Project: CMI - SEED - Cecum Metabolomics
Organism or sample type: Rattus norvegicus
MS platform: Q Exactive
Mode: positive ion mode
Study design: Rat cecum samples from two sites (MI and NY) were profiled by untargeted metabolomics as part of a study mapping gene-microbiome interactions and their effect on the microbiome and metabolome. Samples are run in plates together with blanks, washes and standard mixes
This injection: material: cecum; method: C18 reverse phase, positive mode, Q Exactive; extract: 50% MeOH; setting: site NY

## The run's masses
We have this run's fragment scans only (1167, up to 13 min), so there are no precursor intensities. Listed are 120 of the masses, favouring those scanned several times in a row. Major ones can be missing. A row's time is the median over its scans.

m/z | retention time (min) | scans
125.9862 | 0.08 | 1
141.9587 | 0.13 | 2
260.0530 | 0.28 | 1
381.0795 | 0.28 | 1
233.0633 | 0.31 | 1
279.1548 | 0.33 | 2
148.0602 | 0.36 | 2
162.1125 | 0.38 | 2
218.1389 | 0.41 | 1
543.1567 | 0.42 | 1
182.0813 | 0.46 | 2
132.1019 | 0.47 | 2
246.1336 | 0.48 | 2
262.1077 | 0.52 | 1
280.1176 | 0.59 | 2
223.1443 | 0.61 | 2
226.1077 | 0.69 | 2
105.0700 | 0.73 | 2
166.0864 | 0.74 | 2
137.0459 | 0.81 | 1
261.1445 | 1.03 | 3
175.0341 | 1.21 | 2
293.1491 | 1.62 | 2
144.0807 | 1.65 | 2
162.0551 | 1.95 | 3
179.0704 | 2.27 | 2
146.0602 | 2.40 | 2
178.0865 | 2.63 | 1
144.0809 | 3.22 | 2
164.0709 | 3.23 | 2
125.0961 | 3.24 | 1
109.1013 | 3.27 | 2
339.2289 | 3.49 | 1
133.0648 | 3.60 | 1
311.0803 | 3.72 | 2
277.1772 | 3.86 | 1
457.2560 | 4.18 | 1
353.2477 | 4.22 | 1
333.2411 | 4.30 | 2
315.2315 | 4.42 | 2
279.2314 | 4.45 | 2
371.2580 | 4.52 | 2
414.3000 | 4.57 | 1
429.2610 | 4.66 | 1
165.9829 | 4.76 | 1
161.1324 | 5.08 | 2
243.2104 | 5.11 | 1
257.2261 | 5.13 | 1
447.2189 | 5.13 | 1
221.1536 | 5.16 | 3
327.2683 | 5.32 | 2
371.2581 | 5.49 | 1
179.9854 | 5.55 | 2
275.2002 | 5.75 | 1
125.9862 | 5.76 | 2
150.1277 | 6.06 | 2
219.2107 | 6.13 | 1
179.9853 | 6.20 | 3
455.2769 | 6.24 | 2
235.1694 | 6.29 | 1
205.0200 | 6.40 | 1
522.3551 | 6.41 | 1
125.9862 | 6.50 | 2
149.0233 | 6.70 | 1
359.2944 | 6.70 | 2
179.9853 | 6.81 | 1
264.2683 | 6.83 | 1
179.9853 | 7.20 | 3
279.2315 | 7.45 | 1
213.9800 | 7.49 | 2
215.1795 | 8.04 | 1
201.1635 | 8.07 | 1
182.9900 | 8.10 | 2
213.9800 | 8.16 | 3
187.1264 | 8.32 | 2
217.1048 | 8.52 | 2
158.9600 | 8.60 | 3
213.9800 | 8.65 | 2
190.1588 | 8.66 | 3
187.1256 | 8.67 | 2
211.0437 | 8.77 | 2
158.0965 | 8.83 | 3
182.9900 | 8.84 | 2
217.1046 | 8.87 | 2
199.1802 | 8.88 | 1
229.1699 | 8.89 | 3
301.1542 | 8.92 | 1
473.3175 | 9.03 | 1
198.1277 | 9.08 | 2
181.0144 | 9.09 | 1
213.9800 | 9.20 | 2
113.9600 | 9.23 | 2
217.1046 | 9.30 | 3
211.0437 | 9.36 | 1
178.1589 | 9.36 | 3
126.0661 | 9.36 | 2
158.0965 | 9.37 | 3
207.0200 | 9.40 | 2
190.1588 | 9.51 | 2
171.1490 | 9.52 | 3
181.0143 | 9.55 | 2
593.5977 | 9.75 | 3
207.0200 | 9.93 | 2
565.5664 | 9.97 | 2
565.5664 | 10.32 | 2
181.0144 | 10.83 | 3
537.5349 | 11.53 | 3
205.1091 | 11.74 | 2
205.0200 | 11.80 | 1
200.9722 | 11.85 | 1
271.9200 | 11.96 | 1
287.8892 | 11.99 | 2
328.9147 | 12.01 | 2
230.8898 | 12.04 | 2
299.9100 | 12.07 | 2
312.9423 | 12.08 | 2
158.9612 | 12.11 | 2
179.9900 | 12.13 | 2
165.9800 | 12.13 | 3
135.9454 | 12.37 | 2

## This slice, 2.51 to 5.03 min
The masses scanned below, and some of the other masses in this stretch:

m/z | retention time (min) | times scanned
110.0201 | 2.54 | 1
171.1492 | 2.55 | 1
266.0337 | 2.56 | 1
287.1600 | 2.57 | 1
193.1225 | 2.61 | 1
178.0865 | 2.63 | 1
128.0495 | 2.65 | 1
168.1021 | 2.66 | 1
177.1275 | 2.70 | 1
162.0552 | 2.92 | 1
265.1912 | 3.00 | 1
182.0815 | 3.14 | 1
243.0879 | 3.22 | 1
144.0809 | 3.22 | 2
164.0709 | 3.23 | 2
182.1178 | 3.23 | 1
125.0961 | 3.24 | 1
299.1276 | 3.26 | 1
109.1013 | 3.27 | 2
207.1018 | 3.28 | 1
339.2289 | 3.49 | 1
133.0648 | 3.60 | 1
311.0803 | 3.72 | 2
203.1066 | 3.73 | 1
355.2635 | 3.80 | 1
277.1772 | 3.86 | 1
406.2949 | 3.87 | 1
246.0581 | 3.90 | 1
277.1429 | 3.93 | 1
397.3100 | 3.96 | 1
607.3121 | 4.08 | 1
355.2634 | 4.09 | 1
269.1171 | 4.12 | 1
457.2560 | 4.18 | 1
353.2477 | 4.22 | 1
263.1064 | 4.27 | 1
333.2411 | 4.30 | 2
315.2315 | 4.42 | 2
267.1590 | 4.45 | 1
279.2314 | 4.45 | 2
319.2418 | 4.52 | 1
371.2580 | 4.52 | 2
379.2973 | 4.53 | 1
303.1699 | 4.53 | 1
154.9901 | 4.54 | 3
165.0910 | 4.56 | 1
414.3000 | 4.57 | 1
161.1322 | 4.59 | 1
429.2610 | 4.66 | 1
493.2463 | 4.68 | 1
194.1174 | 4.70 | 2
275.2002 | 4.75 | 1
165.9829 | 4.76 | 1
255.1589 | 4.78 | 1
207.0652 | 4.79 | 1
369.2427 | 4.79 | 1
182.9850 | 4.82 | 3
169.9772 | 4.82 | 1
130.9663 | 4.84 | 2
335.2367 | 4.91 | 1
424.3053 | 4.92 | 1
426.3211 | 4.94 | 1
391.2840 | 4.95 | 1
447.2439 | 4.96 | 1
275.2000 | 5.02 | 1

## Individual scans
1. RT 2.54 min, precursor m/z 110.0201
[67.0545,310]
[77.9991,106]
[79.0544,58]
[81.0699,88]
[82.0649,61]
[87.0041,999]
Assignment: Likely inorganic or metal-containing ion. This scan alone may not settle the call. Confidence 0.90.

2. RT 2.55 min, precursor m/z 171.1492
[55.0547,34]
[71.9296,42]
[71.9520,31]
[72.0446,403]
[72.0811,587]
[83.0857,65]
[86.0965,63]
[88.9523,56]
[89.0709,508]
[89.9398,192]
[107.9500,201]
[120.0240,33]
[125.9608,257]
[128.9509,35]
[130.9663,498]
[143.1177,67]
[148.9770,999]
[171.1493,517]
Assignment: Best ion formula, uncertain: C9H19N2O+.

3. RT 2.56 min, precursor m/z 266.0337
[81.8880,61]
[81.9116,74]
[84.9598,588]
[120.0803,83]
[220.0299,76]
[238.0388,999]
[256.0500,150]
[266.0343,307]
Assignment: Reads as calcium adduct ion (CaC10H12NO5+). Confidence 0.53.

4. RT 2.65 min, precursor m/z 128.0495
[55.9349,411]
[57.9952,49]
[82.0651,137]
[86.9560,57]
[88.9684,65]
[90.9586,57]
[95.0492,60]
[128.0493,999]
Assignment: Best ion formula, uncertain: C9H6N+. This ion alone may not settle the call.

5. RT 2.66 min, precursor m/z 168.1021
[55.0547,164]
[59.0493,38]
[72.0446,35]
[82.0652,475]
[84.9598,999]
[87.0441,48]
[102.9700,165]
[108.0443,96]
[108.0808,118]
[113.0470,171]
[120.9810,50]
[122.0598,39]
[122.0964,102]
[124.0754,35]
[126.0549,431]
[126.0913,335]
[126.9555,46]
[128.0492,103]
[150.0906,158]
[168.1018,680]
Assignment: The ion is C9H14NO2+. Confidence 0.99.
Peaks: 55.0547: C4H7+ | 82.0652: C5H8N+ | 87.0441: C4H7O2+ | 108.0443: C6H6NO+ | 108.0808: C7H10N+ | 122.0964: C8H12N+ | 126.0549: C6H8NO2+ | 126.0913: C7H12NO+ | 150.0906: C9H12NO+ | 168.1018: C9H14NO2+ precursor

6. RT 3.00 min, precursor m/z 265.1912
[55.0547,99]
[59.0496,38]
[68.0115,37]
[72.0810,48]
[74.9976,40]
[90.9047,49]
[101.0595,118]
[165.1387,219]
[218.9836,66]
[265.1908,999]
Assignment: Best ion formula, uncertain: C15H25N2O2+. Confidence 0.63.
Peaks: 55.0547: C4H7+ | 59.0496: C3H7O+ | 72.0810: C4H10N+ | 101.0595: C5H9O2+ | 165.1387: C10H17N2+ | 265.1908: C15H25N2O2+ precursor

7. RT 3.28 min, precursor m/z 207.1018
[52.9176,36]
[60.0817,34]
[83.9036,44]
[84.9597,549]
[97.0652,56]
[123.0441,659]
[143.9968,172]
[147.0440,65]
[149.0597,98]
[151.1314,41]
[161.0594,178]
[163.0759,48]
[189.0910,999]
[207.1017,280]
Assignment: Likely formula C12H14O3 ([M+H]+, ion C12H15O3+). Confidence 0.81.
Ranked candidates for C12H14O3 [M+H]+: CC12CCC(Cc3cc(O)c(O)cc31)O2: 0.07 | spiro[3,4-dihydrochromene-2,2'-oxolane]-6-ol, Oc1ccc2c(c1)CCC1(CCCO1)O2: 0.05 | Bruguierol C, CC12CCC(Cc3cc(O)cc(O)c31)O2: 0.04 | none of these: 0.84
Peaks: 97.0652: C6H9O+ | 123.0441: C7H7O2+ | 147.0440: C9H7O2+ | 149.0597: C9H9O2+ | 161.0594: C10H9O2+ | 163.0759: C10H11O2+ | 189.0910: C12H13O2+ | 207.1017: C12H15O3+ precursor

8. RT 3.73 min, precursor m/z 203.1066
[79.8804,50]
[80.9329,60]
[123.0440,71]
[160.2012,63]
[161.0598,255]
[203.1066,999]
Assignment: Likely formula C13H14O2 ([M+H]+, ion C13H15O2+). Confidence 0.75.
Peaks: 123.0440: C7H7O2+ | 161.0598: C10H9O2+ | 203.1066: C13H15O2+ precursor

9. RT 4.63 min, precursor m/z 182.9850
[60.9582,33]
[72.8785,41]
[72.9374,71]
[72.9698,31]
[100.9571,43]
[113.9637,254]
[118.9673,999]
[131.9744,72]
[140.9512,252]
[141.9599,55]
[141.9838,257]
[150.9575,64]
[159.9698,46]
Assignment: Likely inorganic or metal-containing ion. Confidence 0.80.

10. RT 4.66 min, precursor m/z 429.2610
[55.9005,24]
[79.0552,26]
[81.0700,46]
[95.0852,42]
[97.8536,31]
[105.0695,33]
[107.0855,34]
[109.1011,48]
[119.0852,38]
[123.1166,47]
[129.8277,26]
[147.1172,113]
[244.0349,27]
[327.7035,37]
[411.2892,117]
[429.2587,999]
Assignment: Best ion formula, uncertain: C24H38NaO5+. This scan alone may not settle the call. Confidence 0.78.
Peaks: 79.0552: C6H7+ | 81.0700: C6H9+ | 95.0852: C7H11+ | 105.0695: C8H9+ | 107.0855: C8H11+ | 109.1011: C8H13+ | 119.0852: C9H11+ | 123.1166: C9H15+ | 147.1172: C11H15+ | 429.2587: C24H38NaO5+ precursor

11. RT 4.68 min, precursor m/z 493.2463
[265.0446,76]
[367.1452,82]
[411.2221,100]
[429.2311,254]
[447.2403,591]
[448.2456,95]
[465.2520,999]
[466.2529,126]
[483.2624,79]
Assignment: Neutral losses: CO to 465.2520, CH2O2 to 447.2403, CH2O2 + H2O to 429.2311. No confident formula. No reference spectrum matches.

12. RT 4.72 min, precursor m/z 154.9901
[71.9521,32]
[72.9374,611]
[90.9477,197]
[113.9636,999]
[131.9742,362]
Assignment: Likely inorganic or metal-containing ion. Confidence 0.80.

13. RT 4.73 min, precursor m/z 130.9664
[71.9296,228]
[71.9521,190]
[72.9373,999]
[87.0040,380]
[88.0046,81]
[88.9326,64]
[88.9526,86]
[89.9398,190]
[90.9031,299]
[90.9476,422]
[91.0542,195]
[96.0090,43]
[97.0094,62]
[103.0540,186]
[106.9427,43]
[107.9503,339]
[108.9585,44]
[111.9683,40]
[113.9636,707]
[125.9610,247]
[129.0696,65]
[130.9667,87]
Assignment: Likely inorganic or metal-containing ion. Confidence 0.80.

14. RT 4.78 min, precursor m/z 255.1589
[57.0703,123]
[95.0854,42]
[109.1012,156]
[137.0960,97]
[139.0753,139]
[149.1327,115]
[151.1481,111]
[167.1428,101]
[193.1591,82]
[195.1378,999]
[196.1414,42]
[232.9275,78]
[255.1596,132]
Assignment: Likely formula C14H22O4 ([M+H]+, ion C14H23O4+). Confidence 0.89.
Peaks: 57.0703: C4H9+ | 95.0854: C7H11+ | 109.1012: C8H13+ | 137.0960: C9H13O+ | 139.0753: C8H11O2+ | 149.1327: C11H17+ | 151.1481: C11H19+ | 167.1428: C11H19O+ | 193.1591: C13H21O+ | 195.1378: C12H19O2+ | 255.1596: C14H23O4+ precursor

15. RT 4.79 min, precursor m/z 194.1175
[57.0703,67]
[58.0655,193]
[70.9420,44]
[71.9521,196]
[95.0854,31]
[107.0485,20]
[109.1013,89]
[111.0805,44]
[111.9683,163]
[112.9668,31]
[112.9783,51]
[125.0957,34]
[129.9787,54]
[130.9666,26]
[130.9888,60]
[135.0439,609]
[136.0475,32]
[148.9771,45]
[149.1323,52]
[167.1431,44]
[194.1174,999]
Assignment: Likely formula C11H16NO2 ([M]+, ion C11H16NO2+). Confidence 0.78.
Ranked candidates for C11H16NO2 [M]+: (4-carboxyphenyl)methyl-trimethylazanium, C[N+](C)(C)Cc1ccc(C(=O)O)cc1: 0.48 | (3-carboxyphenyl)methyl-trimethylazanium, C[N+](C)(C)Cc1cccc(C(=O)O)c1: 0.03 | none of these: 0.49
Peaks: 57.0703: C4H9+ | 58.0655: C3H8N+ | 95.0854: C7H11+ | 109.1013: C8H13+ | 111.0805: C7H11O+ | 125.0957: C8H13O+ | 135.0439: C8H7O2+ | 194.1174: C11H16NO2+ precursor

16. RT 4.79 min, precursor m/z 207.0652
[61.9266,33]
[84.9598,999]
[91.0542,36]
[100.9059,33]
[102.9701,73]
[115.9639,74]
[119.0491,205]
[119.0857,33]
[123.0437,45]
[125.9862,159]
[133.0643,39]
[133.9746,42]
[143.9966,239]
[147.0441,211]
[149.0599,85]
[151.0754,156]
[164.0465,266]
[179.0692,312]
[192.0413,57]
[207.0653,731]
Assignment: Best ion formula, uncertain: C11H11O4+.

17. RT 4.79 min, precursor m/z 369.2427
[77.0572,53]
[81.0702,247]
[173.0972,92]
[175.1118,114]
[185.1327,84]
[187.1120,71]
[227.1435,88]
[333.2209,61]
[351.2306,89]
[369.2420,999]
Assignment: Best ion formula, uncertain: C24H33O3+. Confidence 0.72.
Ranked candidates: 12alpha-hydroxy-3-oxochola-4,6-dien-24-oate, CC(CCC(=O)O)C1CCC2C3C=CC4=CC(=O)CCC4(C)C3CC(O)C12C as [M+H-H2O]+: 0.22 | CCOC(=O)C=C1CCC2C3CCc4cc(O)c(CC)cc4C3CCC12C as [M+H]+: 0.10 | 3-Oxochola-1,4,6-trien-24-oic acid, CC(CCC(=O)O)C1CCC2C3C=CC4=CC(=O)C=CC4(C)C3CCC12C as [M+H]+: 0.08 | none of these: 0.60
Peaks: 81.0702: C6H9+ | 175.1118: C12H15O+ | 185.1327: C14H17+ | 187.1120: C13H15O+ | 227.1435: C16H19O+ | 333.2209: C24H29O+ | 351.2306: C24H31O2+ | 369.2420: C24H33O3+ precursor

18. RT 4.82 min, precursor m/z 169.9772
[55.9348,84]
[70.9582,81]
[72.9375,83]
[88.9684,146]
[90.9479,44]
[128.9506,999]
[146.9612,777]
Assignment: Likely inorganic or metal-containing ion. Confidence 0.80.

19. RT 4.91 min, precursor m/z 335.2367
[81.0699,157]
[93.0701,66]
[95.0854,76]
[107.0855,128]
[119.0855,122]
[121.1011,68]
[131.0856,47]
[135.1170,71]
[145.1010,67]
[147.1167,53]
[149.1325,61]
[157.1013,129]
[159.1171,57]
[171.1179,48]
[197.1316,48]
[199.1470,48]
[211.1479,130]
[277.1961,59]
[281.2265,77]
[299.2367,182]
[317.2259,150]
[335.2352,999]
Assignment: The ion is C24H31O+. Confidence 0.97.
Peaks: 81.0699: C6H9+ | 93.0701: C7H9+ | 95.0854: C7H11+ | 107.0855: C8H11+ | 119.0855: C9H11+ | 121.1011: C9H13+ | 131.0856: C10H11+ | 135.1170: C10H15+ | 145.1010: C11H13+ | 147.1167: C11H15+ | 149.1325: C11H17+ | 157.1013: C12H13+ | 159.1171: C12H15+ | 197.1316: C15H17+ | 211.1479: C16H19+ | 277.1961: C21H25+ | 281.2265: C21H29+ | 317.2259: C24H29+ | 335.2352: C24H31O+ precursor

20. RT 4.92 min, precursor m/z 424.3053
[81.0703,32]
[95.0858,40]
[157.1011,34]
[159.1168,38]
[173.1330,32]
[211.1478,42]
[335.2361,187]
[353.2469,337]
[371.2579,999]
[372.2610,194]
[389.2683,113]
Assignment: Tentatively 3-Dehydrocholic acid, CC(CCC(=O)O)C1CCC2C3C(O)CC4CC(=O)CCC4(C)C3CC(O)C12C (C24H38O5, [M+NH4]+). Confidence 0.66. Likely class: Steroids and steroid derivatives.
Ranked candidates for C24H38O5 [M+NH4]+: 3-Dehydrocholic acid, CC(CCC(=O)O)C1CCC2C3C(O)CC4CC(=O)CCC4(C)C3CC(O)C12C: 0.66 | none of these: 0.34
Peaks: 211.1478: C16H19+ | 335.2361: C24H31O+ | 353.2469: C24H33O2+ | 371.2579: C24H35O3+ | 389.2683: C24H37O4+

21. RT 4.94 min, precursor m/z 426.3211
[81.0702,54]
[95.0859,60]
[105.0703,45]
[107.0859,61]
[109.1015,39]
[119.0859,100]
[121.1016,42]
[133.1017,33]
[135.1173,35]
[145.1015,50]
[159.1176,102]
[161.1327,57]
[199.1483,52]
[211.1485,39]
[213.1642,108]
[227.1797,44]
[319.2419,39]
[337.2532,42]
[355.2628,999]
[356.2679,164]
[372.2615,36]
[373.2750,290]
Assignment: Likely Muricholic acid, CC(CCC(=O)O)C1CCC2C3C(O)C(O)C4CC(O)CCC4(C)C3CCC12C (C24H40O5, [M+NH4]+). Confidence 0.70. Likely class: Steroids and steroid derivatives.
Ranked candidates for C24H40O5 [M+NH4]+: Muricholic acid, CC(CCC(=O)O)C1CCC2C3C(O)C(O)C4CC(O)CCC4(C)C3CCC12C: 0.70 | CC(CCC(=O)O)C1CCC2C3C(O)CC4CC(O)CCC4(C)C3C(O)CC12C: 0.05 | none of these: 0.25
Peaks: 81.0702: C6H9+ | 95.0859: C7H11+ | 105.0703: C8H9+ | 107.0859: C8H11+ | 119.0859: C9H11+ | 121.1016: C9H13+ | 145.1015: C11H13+ | 159.1176: C12H15+ | 161.1327: C12H17+ | 199.1483: C15H19+ | 213.1642: C16H21+ | 227.1797: C17H23+ | 337.2532: C24H33O+ | 355.2628: C24H35O2+ | 373.2750: C24H37O3+

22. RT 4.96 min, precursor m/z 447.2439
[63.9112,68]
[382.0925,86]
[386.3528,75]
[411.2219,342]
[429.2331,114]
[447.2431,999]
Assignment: Neutral losses: H2O to 429.2331, 2 H2O to 411.2219. Ranked ion formulas (unconfirmed): C18H39O12+, score 0.58. The first would be C18H38O12 as [M+H]+. Assuming C18H39O12+: fragments: 429.2331 C18H37O11+, 411.2219 C18H35O10+. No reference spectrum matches.

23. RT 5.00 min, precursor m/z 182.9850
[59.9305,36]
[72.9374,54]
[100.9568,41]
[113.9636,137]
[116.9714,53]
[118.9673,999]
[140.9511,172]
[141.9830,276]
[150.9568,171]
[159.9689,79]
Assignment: Likely inorganic or metal-containing ion. Confidence 0.80.

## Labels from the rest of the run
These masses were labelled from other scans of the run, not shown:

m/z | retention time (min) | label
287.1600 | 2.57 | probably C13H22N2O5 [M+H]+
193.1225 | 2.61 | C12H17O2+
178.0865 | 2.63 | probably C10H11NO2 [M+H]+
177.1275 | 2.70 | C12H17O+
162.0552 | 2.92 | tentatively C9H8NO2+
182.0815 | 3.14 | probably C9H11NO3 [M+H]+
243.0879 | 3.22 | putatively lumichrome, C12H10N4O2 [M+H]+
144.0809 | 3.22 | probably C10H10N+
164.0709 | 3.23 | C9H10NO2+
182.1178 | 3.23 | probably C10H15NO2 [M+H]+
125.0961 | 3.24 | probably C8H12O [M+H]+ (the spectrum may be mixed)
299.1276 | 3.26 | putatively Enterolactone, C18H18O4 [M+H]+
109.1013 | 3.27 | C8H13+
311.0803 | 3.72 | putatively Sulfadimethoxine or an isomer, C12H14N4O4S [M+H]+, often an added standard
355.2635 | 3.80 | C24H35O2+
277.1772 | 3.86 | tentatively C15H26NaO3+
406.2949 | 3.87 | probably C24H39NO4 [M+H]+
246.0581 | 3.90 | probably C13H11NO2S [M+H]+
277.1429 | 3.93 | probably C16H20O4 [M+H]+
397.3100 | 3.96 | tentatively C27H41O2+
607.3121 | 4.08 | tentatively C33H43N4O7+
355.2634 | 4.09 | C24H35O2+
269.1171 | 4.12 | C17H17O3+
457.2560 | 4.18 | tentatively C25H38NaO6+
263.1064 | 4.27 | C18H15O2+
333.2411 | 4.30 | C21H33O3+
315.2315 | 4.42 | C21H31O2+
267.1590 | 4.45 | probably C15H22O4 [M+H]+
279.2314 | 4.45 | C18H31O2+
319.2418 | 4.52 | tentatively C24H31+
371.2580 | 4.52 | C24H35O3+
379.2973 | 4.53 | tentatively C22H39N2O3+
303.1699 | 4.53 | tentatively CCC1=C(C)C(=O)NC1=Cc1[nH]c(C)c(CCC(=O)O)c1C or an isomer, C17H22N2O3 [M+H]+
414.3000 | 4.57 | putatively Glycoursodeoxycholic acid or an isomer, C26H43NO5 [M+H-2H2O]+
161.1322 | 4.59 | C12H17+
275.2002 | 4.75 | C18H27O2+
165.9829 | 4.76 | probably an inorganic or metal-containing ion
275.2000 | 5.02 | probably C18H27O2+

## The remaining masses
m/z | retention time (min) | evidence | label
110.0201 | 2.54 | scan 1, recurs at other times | probably an inorganic or metal-containing ion (perhaps background, or a peak's tail)
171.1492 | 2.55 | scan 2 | tentatively C9H19N2O+
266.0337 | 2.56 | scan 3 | probably a calcium adduct ion
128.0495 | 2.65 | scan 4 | tentatively C9H6N+
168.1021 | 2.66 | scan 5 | C9H14NO2+
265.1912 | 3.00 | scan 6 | tentatively C15H25N2O2+
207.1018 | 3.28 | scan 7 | probably C12H14O3 [M+H]+
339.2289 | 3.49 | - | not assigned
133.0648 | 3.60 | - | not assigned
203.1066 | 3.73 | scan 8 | probably C13H14O2 [M+H]+
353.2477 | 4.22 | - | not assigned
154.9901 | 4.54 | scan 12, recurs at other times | probably an inorganic or metal-containing ion (perhaps background, or a peak's tail)
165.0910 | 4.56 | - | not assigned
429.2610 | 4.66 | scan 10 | tentatively C24H38NaO5+
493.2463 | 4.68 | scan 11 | not assigned
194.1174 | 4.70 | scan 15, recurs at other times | probably C11H16NO2 [M]+ (perhaps background, or a peak's tail)
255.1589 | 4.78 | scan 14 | probably C14H22O4 [M+H]+
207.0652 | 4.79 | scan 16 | tentatively C11H11O4+
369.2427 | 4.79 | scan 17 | tentatively C24H33O3+
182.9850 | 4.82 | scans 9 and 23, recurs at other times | probably an inorganic or metal-containing ion (perhaps background, or a peak's tail)
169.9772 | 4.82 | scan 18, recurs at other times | probably an inorganic or metal-containing ion (perhaps background, or a peak's tail)
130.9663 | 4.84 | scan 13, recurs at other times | probably an inorganic or metal-containing ion (perhaps background, or a peak's tail)
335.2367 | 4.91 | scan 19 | C24H31O+
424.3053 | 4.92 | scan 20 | tentatively 3-Dehydrocholic acid, C24H38O5 [M+NH4]+
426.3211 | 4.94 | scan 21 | likely Muricholic acid, C24H40O5 [M+NH4]+
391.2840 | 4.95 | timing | probably [M+H-H2O]+ of the molecule that gives 426.3211 (likely Muricholic acid)
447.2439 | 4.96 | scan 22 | not assigned

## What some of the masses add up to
- At 4.94 min, 2 masses probably come from one molecule, likely Muricholic acid (C24H40O5): 426.3211 [M+NH4]+ and 391.2840 [M+H-H2O]+.